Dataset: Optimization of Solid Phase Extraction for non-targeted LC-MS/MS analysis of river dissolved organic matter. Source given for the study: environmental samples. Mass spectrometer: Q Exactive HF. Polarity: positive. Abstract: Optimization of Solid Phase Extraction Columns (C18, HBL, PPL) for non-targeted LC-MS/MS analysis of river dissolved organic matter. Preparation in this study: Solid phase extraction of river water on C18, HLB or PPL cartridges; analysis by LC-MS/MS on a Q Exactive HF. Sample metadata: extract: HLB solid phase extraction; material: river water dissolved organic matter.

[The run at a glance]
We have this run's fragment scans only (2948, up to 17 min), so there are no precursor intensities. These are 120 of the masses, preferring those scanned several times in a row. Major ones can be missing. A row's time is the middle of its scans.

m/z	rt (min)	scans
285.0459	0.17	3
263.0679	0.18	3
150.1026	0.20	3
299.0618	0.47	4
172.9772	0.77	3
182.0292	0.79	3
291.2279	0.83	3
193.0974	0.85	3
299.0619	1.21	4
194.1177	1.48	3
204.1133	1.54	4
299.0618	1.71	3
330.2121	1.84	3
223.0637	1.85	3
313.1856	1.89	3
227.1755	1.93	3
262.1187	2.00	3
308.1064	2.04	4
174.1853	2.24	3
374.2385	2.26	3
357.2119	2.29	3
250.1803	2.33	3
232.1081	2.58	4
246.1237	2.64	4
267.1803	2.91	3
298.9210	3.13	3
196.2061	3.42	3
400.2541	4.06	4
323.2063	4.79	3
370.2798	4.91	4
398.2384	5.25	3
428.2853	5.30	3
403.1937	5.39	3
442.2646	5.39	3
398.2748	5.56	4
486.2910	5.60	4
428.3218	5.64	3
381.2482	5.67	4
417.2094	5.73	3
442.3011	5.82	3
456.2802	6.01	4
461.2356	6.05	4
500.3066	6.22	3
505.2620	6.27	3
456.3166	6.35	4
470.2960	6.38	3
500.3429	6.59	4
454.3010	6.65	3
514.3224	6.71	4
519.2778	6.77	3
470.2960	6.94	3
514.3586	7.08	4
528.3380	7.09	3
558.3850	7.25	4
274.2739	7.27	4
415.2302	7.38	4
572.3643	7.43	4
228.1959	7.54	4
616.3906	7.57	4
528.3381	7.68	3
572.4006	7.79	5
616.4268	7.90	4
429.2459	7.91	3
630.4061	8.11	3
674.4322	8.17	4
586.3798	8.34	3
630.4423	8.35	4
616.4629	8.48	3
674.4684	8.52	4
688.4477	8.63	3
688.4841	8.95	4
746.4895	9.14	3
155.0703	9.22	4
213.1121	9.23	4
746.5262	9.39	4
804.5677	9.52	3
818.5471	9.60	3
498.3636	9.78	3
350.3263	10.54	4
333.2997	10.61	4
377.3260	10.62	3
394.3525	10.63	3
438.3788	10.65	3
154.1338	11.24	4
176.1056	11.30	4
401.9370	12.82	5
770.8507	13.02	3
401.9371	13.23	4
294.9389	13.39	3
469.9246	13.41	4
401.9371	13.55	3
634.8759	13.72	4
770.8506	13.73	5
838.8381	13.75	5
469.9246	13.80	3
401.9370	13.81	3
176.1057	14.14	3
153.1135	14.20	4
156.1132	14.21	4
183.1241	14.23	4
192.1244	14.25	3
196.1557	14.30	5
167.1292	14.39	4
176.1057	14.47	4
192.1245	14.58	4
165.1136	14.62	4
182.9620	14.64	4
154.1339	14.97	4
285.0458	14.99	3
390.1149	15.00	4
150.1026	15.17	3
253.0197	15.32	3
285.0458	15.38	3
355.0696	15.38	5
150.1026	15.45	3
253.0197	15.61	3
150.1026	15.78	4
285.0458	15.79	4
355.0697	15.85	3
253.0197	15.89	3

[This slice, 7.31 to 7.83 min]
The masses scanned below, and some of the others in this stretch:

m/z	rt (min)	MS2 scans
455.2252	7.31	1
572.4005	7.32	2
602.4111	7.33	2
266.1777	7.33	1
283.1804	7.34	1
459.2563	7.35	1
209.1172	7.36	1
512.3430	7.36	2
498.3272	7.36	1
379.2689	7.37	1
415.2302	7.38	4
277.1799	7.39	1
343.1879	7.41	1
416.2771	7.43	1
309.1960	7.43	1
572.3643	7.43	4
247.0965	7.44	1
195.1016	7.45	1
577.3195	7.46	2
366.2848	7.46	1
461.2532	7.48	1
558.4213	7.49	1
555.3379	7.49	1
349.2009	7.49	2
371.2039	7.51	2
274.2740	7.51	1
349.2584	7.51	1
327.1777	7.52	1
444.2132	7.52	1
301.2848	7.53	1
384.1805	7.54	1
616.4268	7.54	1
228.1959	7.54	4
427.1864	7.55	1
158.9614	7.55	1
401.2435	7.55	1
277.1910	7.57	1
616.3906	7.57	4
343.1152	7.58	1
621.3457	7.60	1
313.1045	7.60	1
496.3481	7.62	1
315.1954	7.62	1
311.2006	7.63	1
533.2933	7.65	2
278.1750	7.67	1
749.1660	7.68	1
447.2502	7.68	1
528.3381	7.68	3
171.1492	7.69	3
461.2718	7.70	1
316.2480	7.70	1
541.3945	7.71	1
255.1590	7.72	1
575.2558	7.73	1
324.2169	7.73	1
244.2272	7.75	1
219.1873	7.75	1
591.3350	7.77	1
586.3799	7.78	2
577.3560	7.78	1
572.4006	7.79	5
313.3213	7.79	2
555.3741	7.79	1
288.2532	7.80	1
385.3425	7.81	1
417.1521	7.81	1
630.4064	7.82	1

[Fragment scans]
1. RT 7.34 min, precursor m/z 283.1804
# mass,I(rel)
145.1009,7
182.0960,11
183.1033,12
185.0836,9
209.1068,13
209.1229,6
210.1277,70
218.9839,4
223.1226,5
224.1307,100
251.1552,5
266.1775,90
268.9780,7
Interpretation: C18H23N2O+; most likely C18H22N2O as [M+H]+. No structure assigned.
Candidates for C18H22N2O [M+H]+, with the chance of each: C=C1c2[nH]c3ccccc3c2C2C(CC)C1CC[N+]2(C)[O-] 0.14; something else 0.86
Fragment ions: m/z 145.1009 C11H13+; m/z 182.0960 C13H12N+; m/z 209.1068 C14H13N2+; m/z 210.1277 C15H16N+; m/z 223.1226 C15H15N2+; m/z 224.1307 C15H16N2+•; m/z 251.1552 C17H19N2+; m/z 266.1775 C18H22N2+•

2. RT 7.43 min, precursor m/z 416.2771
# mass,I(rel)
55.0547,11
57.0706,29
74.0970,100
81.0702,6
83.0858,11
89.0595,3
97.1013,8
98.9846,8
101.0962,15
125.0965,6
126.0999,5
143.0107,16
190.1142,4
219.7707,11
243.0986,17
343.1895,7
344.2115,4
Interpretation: The ion is C18H43NO7P+.
Fragment ions: m/z 55.0547 C4H7+; m/z 57.0706 C4H9+; m/z 81.0702 C6H9+; m/z 83.0858 C6H11+; m/z 97.1013 C7H13+; m/z 98.9846 H4O4P+; m/z 101.0962 C6H13O+; m/z 125.0965 C8H13O+; m/z 143.0107 C2H8O5P+; m/z 343.1895 C14H32O7P+

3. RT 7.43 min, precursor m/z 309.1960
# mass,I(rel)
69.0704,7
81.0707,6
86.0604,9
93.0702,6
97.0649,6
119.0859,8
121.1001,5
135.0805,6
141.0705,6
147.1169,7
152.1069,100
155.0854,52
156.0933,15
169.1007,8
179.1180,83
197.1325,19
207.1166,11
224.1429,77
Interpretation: Ion formula probably C20H25N2O+.
Fragment ions: m/z 69.0704 C5H9+; m/z 81.0707 C6H9+; m/z 86.0604 C4H8NO+; m/z 93.0702 C7H9+; m/z 97.0649 C6H9O+; m/z 119.0859 C9H11+; m/z 135.0805 C9H11O+; m/z 141.0705 C11H9+; m/z 147.1169 C11H15+; m/z 152.1069 C9H14NO+; m/z 155.0854 C12H11+; m/z 156.0933 C12H12+•; m/z 169.1007 C13H13+; m/z 179.1180 C10H15N2O+; m/z 197.1325 C15H17+; m/z 207.1166 C16H15+; m/z 224.1429 C16H18N+

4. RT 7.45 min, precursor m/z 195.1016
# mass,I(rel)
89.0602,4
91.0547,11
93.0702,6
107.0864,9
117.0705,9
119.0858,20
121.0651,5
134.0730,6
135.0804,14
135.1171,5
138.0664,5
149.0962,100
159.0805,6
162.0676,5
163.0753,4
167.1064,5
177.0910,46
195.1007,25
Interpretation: C11H15O3+; most likely C11H14O3 as [M+H]+. No structure assigned.
Fragment ions: m/z 91.0547 C7H7+; m/z 93.0702 C7H9+; m/z 107.0864 C8H11+; m/z 117.0705 C9H9+; m/z 119.0858 C9H11+; m/z 121.0651 C8H9O+; m/z 135.0804 C9H11O+; m/z 149.0962 C10H13O+; m/z 159.0805 C11H11O+; m/z 163.0753 C10H11O2+; m/z 167.1064 C10H15O2+; m/z 177.0910 C11H13O2+; m/z 195.1007 C11H15O3+ precursor

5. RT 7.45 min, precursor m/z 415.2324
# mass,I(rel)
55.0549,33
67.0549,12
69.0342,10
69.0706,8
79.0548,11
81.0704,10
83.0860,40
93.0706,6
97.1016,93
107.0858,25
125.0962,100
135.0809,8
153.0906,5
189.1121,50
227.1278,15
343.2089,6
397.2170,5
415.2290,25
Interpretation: The ion is C21H35O8+.
Fragment ions: m/z 55.0549 C4H7+; m/z 67.0549 C5H7+; m/z 69.0342 C4H5O+; m/z 69.0706 C5H9+; m/z 79.0548 C6H7+; m/z 81.0704 C6H9+; m/z 83.0860 C6H11+; m/z 93.0706 C7H9+; m/z 97.1016 C7H13+; m/z 107.0858 C8H11+; m/z 125.0962 C8H13O+; m/z 135.0809 C9H11O+; m/z 153.0906 C9H13O2+; m/z 189.1121 C9H17O4+; m/z 227.1278 C12H19O4+; m/z 415.2290 C21H35O8+ precursor

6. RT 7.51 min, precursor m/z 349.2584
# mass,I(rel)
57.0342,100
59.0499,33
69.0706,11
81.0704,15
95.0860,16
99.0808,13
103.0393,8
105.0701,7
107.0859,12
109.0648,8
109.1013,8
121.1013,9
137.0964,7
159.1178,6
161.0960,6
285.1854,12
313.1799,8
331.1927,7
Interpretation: The ion is C18H37O6+.
Fragment ions: m/z 57.0342 C3H5O+; m/z 59.0499 C3H7O+; m/z 69.0706 C5H9+; m/z 81.0704 C6H9+; m/z 95.0860 C7H11+; m/z 99.0808 C6H11O+; m/z 103.0393 C4H7O3+; m/z 105.0701 C8H9+; m/z 107.0859 C8H11+; m/z 109.0648 C7H9O+; m/z 109.1013 C8H13+; m/z 121.1013 C9H13+; m/z 137.0964 C9H13O+; m/z 159.1178 C12H15+; m/z 161.0960 C11H13O+

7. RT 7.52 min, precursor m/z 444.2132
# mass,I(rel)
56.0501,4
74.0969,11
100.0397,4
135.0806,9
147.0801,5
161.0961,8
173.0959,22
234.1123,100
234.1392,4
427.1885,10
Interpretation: [M+NH4]+ of C23H26N2O6, probably CC(C)(c1ccc(OCC2CNC(=O)O2)cc1)c1ccc(OCC2CNC(=O)O2)cc1. Likely class: Benzene and substituted derivatives.
Candidates for C23H26N2O6 [M+NH4]+, with the chance of each: CC(C)(c1ccc(OCC2CNC(=O)O2)cc1)c1ccc(OCC2CNC(=O)O2)cc1 0.72; something else 0.28
Fragment ions: m/z 56.0501 C3H6N+; m/z 74.0969 C4H12N+; m/z 100.0397 C4H6NO2+ (*CC1CNC(=O)O1); m/z 135.0806 C9H11O+; m/z 147.0801 C10H11O+; m/z 161.0961 C11H13O+; m/z 173.0959 C12H13O+; m/z 234.1123 C13H16NO3+ (*C(C)(C)c1ccc(OCC2CNC(=O)O2)cc1); m/z 427.1885 C23H27N2O6+

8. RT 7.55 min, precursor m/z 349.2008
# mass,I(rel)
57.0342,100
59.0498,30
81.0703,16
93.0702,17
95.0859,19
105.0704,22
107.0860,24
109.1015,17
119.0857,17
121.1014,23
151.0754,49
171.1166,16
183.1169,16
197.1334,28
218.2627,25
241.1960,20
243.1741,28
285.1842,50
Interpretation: C20H29O5+; most likely C20H28O5 as [M+H]+. No structure assigned.
Fragment ions: m/z 57.0342 C3H5O+; m/z 59.0498 C3H7O+; m/z 81.0703 C6H9+; m/z 93.0702 C7H9+; m/z 95.0859 C7H11+; m/z 105.0704 C8H9+; m/z 107.0860 C8H11+; m/z 109.1015 C8H13+; m/z 119.0857 C9H11+; m/z 121.1014 C9H13+; m/z 151.0754 C9H11O2+; m/z 171.1166 C13H15+; m/z 183.1169 C14H15+; m/z 197.1334 C15H17+; m/z 241.1960 C18H25+; m/z 243.1741 C17H23O+

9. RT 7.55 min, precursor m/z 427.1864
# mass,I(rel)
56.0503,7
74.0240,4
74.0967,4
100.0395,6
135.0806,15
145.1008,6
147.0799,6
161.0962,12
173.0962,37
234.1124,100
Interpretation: Elutes with scan 7, and the two masses fit one molecule, C23H26N2O6, as [M+NH4]+ there and [M+H]+ here. Tentatively CC(C)(c1ccc(OCC2CNC(=O)O2)cc1)c1ccc(OCC2CNC(=O)O2)cc1 (C23H26N2O6, [M+H]+).
Candidates for C23H26N2O6 [M+H]+, with the chance of each: CC(C)(c1ccc(OCC2CNC(=O)O2)cc1)c1ccc(OCC2CNC(=O)O2)cc1 0.55; something else 0.45
Fragment ions: m/z 56.0503 C3H6N+; m/z 74.0240 C2H4NO2+; m/z 100.0395 C4H6NO2+; m/z 135.0806 C9H11O+; m/z 145.1008 C11H13+; m/z 147.0799 C10H11O+; m/z 161.0962 C11H13O+; m/z 173.0962 C12H13O+; m/z 234.1124 C13H16NO3+

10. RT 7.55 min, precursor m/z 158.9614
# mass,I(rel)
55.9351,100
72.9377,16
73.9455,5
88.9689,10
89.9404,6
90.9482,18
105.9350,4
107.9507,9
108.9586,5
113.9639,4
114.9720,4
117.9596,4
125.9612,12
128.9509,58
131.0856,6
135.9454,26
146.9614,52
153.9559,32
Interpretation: Reads as salt cluster ion.

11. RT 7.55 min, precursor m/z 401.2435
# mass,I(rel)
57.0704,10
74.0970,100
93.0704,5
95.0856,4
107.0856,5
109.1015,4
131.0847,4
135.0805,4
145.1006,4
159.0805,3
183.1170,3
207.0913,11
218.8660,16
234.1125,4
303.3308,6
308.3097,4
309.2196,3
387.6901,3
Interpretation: Ion formula probably C23H33N2O4+. This scan alone may not settle the call.
Fragment ions: m/z 57.0704 C4H9+; m/z 74.0970 C4H12N+; m/z 93.0704 C7H9+; m/z 95.0856 C7H11+; m/z 107.0856 C8H11+; m/z 109.1015 C8H13+; m/z 135.0805 C9H11O+; m/z 207.0913 C14H11N2+; m/z 234.1125 C13H16NO3+

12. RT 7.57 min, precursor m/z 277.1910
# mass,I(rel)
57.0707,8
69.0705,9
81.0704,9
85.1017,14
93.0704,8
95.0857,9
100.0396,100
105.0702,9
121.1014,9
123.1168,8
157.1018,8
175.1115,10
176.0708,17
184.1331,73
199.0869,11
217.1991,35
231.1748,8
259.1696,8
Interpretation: C16H25N2O2+; most likely C16H24N2O2 as [M+H]+. No structure assigned.
Candidates for C16H24N2O2 [M+H]+, with the chance of each: N-hexyl-N'-phenylbutanediamide, CCCCCCNC(=O)CCC(=O)Nc1ccccc1 0.33; something else 0.67
Fragment ions: m/z 57.0707 C4H9+; m/z 69.0705 C5H9+; m/z 81.0704 C6H9+; m/z 85.1017 C6H13+; m/z 93.0704 C7H9+; m/z 95.0857 C7H11+; m/z 100.0396 C4H6NO2+; m/z 105.0702 C8H9+; m/z 121.1014 C9H13+; m/z 123.1168 C9H15+; m/z 157.1018 C12H13+; m/z 175.1115 C12H15O+; m/z 176.0708 C10H10NO2+; m/z 184.1331 C10H18NO2+

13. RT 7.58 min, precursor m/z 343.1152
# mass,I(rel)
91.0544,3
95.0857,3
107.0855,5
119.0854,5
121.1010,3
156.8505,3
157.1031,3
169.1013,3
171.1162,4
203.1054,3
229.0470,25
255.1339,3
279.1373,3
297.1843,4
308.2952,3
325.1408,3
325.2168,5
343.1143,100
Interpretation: The ion is C17H20NaO6+.
Candidates for C17H20O6 [M+Na]+, with the chance of each: COc1c(C)c2c(c(O)c1CC=CCCCC(=O)O)C(=O)OC2 0.13; mycophenolic acid, COc1c(C)c2c(c(O)c1CC=C(C)CCC(=O)O)C(=O)OC2 0.13; CC(=CCc1c(O)c2c(c(C)c1CO)COC2=O)CCC(=O)O 0.06; COc1c(C)c2c(c(O)c1CC=C(C)CCC(=O)O)CC(=O)O2 0.06; COc1c(C)c2c(c(O)c1CC=CCC(C)C(=O)O)C(=O)OC2 0.05; something else 0.57
Fragment ions: m/z 91.0544 C7H7+; m/z 95.0857 C7H11+; m/z 107.0855 C8H11+; m/z 119.0854 C9H11+; m/z 121.1010 C9H13+; m/z 169.1013 C13H13+; m/z 171.1162 C13H15+; m/z 203.1054 C11H16NaO2+; m/z 229.0470 C11H10NaO4+; m/z 343.1143 C17H20NaO6+ precursor

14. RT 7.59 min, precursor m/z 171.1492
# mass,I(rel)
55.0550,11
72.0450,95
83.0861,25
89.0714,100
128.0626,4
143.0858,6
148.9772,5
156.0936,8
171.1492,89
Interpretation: C9H19N2O+; most likely C9H18N2O as [M+H]+. No structure assigned.
Candidates for C9H18N2O [M+H]+, with the chance of each: 3-Cyclohexyl-1,1-dimethylurea, CN(C)C(=O)NC1CCCCC1 0.24; something else 0.76
Fragment ions: m/z 55.0550 C4H7+; m/z 72.0450 C3H6NO+; m/z 83.0861 C6H11+; m/z 89.0714 C3H9N2O+; m/z 171.1492 C9H19N2O+ precursor

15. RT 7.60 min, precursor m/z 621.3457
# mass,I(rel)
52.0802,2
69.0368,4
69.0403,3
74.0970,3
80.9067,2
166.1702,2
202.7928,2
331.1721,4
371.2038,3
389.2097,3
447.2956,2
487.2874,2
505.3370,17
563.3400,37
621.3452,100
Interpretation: Ion formula probably C28H54NaO13+.
Candidates for C28H54O13 [M+Na]+, with the chance of each: CCCCCCCCOCCOCCOCCOCCOCCOCCOCCOCCOC(=O)COCC(=O)O (in silico) 0.15; something else 0.85
Fragment ions: m/z 371.2038 C17H32NaO7+; m/z 447.2956 C23H43O8+; m/z 487.2874 C23H44NaO9+; m/z 563.3400 C26H52NaO11+; m/z 621.3452 C28H54NaO13+ precursor

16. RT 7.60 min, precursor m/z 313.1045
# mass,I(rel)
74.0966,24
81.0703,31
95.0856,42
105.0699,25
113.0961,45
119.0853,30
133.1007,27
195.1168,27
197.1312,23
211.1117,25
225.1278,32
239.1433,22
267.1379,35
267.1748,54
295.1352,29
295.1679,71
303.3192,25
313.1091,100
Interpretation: C16H18NaO5+; most likely C16H18O5 as [M+Na]+. No structure assigned. This ion alone may not settle the call.
Fragment ions: m/z 81.0703 C6H9+; m/z 95.0856 C7H11+; m/z 105.0699 C8H9+; m/z 113.0961 C7H13O+; m/z 119.0853 C9H11+; m/z 133.1007 C10H13+; m/z 195.1168 C15H15+; m/z 211.1117 C15H15O+

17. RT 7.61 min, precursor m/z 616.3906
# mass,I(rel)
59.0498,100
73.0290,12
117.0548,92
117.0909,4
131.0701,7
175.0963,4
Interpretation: C28H58NO13+; most likely C28H54O13 as [M+NH4]+. No structure assigned.
Candidates for C28H54O13 [M+NH4]+, with the chance of each: CCOC(=O)CCOCCOCCOCCOCCOCCOCCOCCOCCOCCC(=O)OC(C)(C)C 0.24; something else 0.76
Fragment ions: m/z 59.0498 C3H7O+; m/z 73.0290 C3H5O2+; m/z 117.0548 C5H9O3+; m/z 117.0909 C6H13O2+; m/z 131.0701 C6H11O3+

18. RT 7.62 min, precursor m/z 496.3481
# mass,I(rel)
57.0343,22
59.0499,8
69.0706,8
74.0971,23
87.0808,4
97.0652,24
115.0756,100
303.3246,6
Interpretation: Ion formula probably C24H50NO9+.
Fragment ions: m/z 57.0343 C3H5O+; m/z 59.0499 C3H7O+; m/z 69.0706 C5H9+; m/z 87.0808 C5H11O+; m/z 97.0652 C6H9O+; m/z 115.0756 C6H11O2+

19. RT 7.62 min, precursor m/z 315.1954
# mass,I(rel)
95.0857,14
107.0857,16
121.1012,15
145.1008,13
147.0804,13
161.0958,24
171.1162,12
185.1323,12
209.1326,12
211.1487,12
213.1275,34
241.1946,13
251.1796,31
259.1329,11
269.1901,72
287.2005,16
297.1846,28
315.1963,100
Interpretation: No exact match. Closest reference: 7-hydroxy-1,4a-dimethyl-9-oxo-7-propan-2-yl-2,3,4,4b,5,6,10,10a-octahydrophenanthrene-1-carboxylic acid, CC(C)C1(O)C=C2C(=O)CC3C(C)(C(=O)O)CCCC3(C)C2CC1 ([M+H-H2O]+ 317.2111), shifted by -2.0157 (-H2). That gives C20H27O3+. Treat the relationship as a lead only.
Fragment ions: m/z 95.0857 C7H11+; m/z 107.0857 C8H11+; m/z 121.1012 C9H13+; m/z 145.1008 C11H13+; m/z 147.0804 C10H11O+; m/z 161.0958 C11H13O+; m/z 171.1162 C13H15+; m/z 185.1323 C14H17+; m/z 209.1326 C16H17+; m/z 211.1487 C16H19+; m/z 213.1275 C15H17O+; m/z 241.1946 C18H25+; m/z 251.1796 C19H23+; m/z 259.1329 C16H19O3+; m/z 269.1901 C19H25O+; m/z 297.1846 C20H25O2+; m/z 315.1963 C20H27O3+ precursor

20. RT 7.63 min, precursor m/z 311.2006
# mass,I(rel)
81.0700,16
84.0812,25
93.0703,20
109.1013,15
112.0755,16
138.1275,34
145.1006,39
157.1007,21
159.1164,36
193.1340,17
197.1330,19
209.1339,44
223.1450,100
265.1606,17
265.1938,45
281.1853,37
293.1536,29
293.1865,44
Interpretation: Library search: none. Formula: undetermined. Low-mass fragments fit 138.1275 C9H16N+, 109.1013 C8H13+, 93.0703 C7H9+, 84.0812 C5H10N+, 81.0700 C6H9+. Possible markers: 84.0812 (lysine or pipecolate immonium).

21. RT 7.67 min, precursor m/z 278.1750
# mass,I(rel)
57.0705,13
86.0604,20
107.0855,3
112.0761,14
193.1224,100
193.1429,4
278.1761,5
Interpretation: C16H24NO3+; most likely C16H23NO3 as [M+H]+. No structure assigned.
Fragment ions: m/z 57.0705 C4H9+; m/z 86.0604 C4H8NO+; m/z 112.0761 C6H10NO+; m/z 193.1224 C12H17O2+; m/z 278.1761 C16H24NO3+ precursor

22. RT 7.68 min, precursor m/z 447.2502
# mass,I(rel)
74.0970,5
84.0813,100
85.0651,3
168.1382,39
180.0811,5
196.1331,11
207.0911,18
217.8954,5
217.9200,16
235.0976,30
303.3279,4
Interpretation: [M+H]+ of C25H30N6O2, probably CCCCC(=O)NC1(C(=O)NCc2ccc(-c3ccccc3-c3nn[nH]n3)cc2)CCCC1.
Candidates for C25H30N6O2 [M+H]+, with the chance of each: CCCCC(=O)NC1(C(=O)NCc2ccc(-c3ccccc3-c3nn[nH]n3)cc2)CCCC1 0.75; something else 0.25
Fragment ions: m/z 74.0970 C4H12N+; m/z 84.0813 C5H10N+; m/z 168.1382 C10H18NO+ (*C1(NC(=O)CCCC)CCCC1); m/z 180.0811 C13H10N+; m/z 196.1331 C11H18NO2+ (*C(=O)C1(NC(=O)CCCC)CCCC1); m/z 207.0911 C14H11N2+; m/z 235.0976 C14H11N4+ (*Cc1ccc(-c2ccccc2-c2nn[nH]n2)cc1)

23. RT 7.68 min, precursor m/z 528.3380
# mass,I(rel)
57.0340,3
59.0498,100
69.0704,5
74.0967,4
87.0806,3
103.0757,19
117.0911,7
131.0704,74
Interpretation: C24H50NO11+; most likely C24H46O11 as [M+NH4]+. No structure assigned.
Fragment ions: m/z 59.0498 C3H7O+; m/z 69.0704 C5H9+; m/z 103.0757 C5H11O2+; m/z 117.0911 C6H13O2+; m/z 131.0704 C6H11O3+

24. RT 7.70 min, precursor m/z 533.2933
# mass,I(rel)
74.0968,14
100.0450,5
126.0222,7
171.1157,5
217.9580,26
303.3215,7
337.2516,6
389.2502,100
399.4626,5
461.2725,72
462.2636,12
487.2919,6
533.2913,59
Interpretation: Elutes with scan 23, and together they fit one molecule, C24H46O11, as [M+NH4]+ there and [M+Na]+ here. So this ion is probably C24H46NaO11+.

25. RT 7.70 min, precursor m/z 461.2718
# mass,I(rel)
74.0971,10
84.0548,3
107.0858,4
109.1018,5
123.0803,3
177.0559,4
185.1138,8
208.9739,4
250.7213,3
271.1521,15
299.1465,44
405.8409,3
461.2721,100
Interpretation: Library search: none. Formula: undetermined. Low-mass fragments fit 123.0803 C8H11O+, 109.1018 C8H13+, 107.0858 C8H11+, 74.0971 C4H12N+.

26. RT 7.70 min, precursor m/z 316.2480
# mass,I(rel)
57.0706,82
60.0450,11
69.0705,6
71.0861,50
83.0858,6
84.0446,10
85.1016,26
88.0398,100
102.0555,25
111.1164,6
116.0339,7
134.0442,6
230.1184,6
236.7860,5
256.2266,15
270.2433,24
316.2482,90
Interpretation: The ion is C17H34NO4+. Likely class: Carboxylic acids and derivatives.
Fragment ions: m/z 57.0706 C4H9+; m/z 60.0450 C2H6NO+; m/z 69.0705 C5H9+; m/z 71.0861 C5H11+; m/z 83.0858 C6H11+; m/z 84.0446 C4H6NO+; m/z 85.1016 C6H13+; m/z 88.0398 C3H6NO2+; m/z 102.0555 C4H8NO2+; m/z 111.1164 C8H15+; m/z 116.0339 C4H6NO3+; m/z 134.0442 C4H8NO4+; m/z 270.2433 C16H32NO2+; m/z 316.2482 C17H34NO4+ precursor

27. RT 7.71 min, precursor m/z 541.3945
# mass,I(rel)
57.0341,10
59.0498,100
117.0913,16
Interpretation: [M+H]+ of C27H56O10, probably PPG (9), CC(O)COC(C)COC(C)COC(C)COC(C)COC(C)COC(C)COC(C)COC(C)CO. Likely class: Organooxygen compounds.
Candidates for C27H56O10 [M+H]+, with the chance of each: PPG (9), CC(O)COC(C)COC(C)COC(C)COC(C)COC(C)COC(C)COC(C)COC(C)CO 0.72; something else 0.28
Fragment ions: m/z 57.0341 C3H5O+; m/z 59.0498 C3H7O+; m/z 117.0913 C6H13O2+

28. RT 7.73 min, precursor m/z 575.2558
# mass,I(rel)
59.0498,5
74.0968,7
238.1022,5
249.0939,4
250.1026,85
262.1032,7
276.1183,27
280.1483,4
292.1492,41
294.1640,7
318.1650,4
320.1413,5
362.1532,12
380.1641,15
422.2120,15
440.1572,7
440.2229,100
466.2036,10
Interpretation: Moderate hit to para-Hydroxyatorvastatin, CC(C)c1c(C(=O)Nc2ccc(O)cc2)c(-c2ccccc2)c(-c2ccc(F)cc2)n1CCC(O)CC(O)CC(=O)O; C33H35FN2O6 as [M+H]+. The formula is firmer than the structure. Could also be ortho-Hydroxyatorvastatin (CC(C)c1c(C(=O)Nc2ccccc2O)c(-c2ccccc2)c(-c2ccc(F)cc2)n1CCC(O)CC(O)CC(=O)O).
Fragment ions: m/z 238.1022 C16H13FN+; m/z 250.1026 C17H13FN+; m/z 262.1032 C18H13FN+; m/z 276.1183 C19H15FN+; m/z 292.1492 C20H19FN+; m/z 318.1650 C22H21FN+; m/z 362.1532 C20H23FO5+•

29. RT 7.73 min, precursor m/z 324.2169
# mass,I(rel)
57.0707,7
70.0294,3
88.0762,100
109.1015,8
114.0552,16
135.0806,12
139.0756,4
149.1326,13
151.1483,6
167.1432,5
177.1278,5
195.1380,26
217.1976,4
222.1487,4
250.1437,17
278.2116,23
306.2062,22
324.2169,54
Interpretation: The ion is C18H30NO4+.
Fragment ions: m/z 57.0707 C4H9+; m/z 88.0762 C4H10NO+; m/z 109.1015 C8H13+; m/z 114.0552 C5H8NO2+; m/z 135.0806 C9H11O+; m/z 139.0756 C8H11O2+; m/z 149.1326 C11H17+; m/z 151.1483 C11H19+; m/z 167.1432 C11H19O+; m/z 177.1278 C12H17O+; m/z 195.1380 C12H19O2+; m/z 222.1487 C13H20NO2+; m/z 250.1437 C14H20NO3+; m/z 278.2116 C17H28NO2+; m/z 306.2062 C18H28NO3+; m/z 324.2169 C18H30NO4+ precursor

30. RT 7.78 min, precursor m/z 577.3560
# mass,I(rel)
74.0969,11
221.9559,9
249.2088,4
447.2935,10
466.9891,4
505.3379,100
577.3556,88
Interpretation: C27H54NaO11+; most likely C27H54O11 as [M+Na]+. No structure assigned. This ion alone may not settle the call.
Fragment ions: m/z 447.2935 C21H44NaO8+; m/z 505.3379 C26H49O9+; m/z 577.3556 C27H54NaO11+ precursor

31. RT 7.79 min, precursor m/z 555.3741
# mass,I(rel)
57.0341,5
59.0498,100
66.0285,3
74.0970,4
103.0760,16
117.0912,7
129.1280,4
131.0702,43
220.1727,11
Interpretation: Elutes with scan 30, and together they fit one molecule, C27H54O11, as [M+Na]+ there and [M+H]+ here. So this ion is probably C27H55O11+.
Fragment ions: m/z 57.0341 C3H5O+; m/z 59.0498 C3H7O+; m/z 103.0760 C5H11O2+; m/z 117.0912 C6H13O2+; m/z 129.1280 C8H17O+; m/z 131.0702 C6H11O3+

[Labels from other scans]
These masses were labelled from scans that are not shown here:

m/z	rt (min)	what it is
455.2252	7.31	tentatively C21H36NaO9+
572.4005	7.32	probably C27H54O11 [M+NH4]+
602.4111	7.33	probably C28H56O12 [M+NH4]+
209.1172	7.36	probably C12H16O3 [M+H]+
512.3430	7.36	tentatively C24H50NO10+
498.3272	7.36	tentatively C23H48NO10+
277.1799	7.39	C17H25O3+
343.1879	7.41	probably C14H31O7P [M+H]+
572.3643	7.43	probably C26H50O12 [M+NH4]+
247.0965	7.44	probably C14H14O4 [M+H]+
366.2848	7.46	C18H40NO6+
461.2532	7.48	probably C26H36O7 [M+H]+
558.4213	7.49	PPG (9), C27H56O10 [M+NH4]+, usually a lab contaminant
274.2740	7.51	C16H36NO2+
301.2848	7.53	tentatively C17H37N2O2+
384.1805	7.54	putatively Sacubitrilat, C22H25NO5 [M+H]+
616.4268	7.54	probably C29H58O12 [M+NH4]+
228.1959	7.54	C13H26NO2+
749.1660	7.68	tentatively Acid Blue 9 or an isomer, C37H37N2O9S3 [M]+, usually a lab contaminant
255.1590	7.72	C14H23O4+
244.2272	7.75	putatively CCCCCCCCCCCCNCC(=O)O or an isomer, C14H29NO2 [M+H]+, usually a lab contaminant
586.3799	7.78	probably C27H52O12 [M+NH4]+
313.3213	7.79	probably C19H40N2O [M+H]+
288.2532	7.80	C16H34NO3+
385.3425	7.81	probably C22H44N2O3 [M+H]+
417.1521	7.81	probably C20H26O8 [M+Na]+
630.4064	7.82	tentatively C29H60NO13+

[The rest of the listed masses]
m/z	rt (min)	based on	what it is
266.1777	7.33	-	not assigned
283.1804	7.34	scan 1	probably C18H22N2O [M+H]+
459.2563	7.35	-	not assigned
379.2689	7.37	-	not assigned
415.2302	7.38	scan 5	C21H35O8+
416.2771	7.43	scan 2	C18H43NO7P+
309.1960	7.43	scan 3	tentatively C20H25N2O+
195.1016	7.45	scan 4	probably C11H14O3 [M+H]+
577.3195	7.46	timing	probably [M+Na]+ of the molecule that gives 572.3643 (C26H50O12)
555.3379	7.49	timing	probably [M+H]+ of the molecule that gives 572.3643 (C26H50O12)
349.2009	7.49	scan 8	probably C20H28O5 [M+H]+
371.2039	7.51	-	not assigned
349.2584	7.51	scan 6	C18H37O6+
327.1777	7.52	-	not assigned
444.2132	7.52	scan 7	likely CC(C)(c1ccc(OCC2CNC(=O)O2)cc1)c1ccc(OCC2CNC(=O)O2)cc1, C23H26N2O6 [M+NH4]+, usually a lab contaminant
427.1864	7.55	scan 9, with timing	probably [M+H]+ of the molecule that gives 444.2132 (C23H26N2O6), usually a lab contaminant
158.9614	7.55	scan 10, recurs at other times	probably a salt cluster ion (perhaps background, or a peak's tail)
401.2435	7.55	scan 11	tentatively C23H33N2O4+
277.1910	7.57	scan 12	probably C16H24N2O2 [M+H]+
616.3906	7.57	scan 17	probably C28H54O13 [M+NH4]+
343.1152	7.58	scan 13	C17H20NaO6+
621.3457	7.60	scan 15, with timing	probably [M+Na]+ of the molecule that gives 616.3906 (C28H54O13)
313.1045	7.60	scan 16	probably C16H18O5 [M+Na]+
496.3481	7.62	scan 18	tentatively C24H50NO9+
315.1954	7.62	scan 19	C20H27O3+
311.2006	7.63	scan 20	not assigned
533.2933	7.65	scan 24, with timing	probably [M+Na]+ of the molecule that gives 528.3381 (C24H46O11)
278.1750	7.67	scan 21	probably C16H23NO3 [M+H]+
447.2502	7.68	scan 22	likely CCCCC(=O)NC1(C(=O)NCc2ccc(-c3ccccc3-c3nn[nH]n3)cc2)CCCC1, C25H30N6O2 [M+H]+
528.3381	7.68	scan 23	probably C24H46O11 [M+NH4]+
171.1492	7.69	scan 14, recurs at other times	probably C9H18N2O [M+H]+ (perhaps background, or a peak's tail)
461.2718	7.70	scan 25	not assigned
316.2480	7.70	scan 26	C17H34NO4+
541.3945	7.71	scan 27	likely PPG (9), C27H56O10 [M+H]+, usually a lab contaminant
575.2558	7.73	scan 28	tentatively para-Hydroxyatorvastatin or an isomer, C33H35FN2O6 [M+H]+
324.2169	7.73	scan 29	C18H30NO4+
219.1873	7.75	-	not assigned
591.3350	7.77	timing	probably [M+Na]+ of the molecule that gives 586.3799 (C27H52O12)
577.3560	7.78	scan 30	probably C27H54O11 [M+Na]+
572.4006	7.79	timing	probably [M+NH4]+ of the molecule that gives 577.3560 (C27H54O11)
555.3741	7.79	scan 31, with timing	probably [M+H]+ of the molecule that gives 577.3560 (C27H54O11)

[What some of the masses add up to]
- At 7.43 min, 3 masses probably come from one molecule, C26H50O12: 572.3643 [M+NH4]+, 555.3379 [M+H]+ and 577.3195 [M+Na]+.
- At 7.52 min, 2 masses probably come from one molecule, likely CC(C)(c1ccc(OCC2CNC(=O)O2)cc1)c1ccc(OCC2CNC(=O)O2)cc1 (C23H26N2O6), usually a lab contaminant: 444.2132 [M+NH4]+ and 427.1864 [M+H]+.
- At 7.57 min, 2 masses probably come from one molecule, C28H54O13: 616.3906 [M+NH4]+ and 621.3457 [M+Na]+.
- At 7.68 min, 2 masses probably come from one molecule, C24H46O11: 528.3381 [M+NH4]+ and 533.2933 [M+Na]+.
- At 7.78 min, 2 masses probably come from one molecule, C27H52O12: 586.3799 [M+NH4]+ and 591.3350 [M+Na]+.
- At 7.78 min, 3 masses probably come from one molecule, C27H54O11: 577.3560 [M+Na]+, 555.3741 [M+H]+ and 572.4006 [M+NH4]+.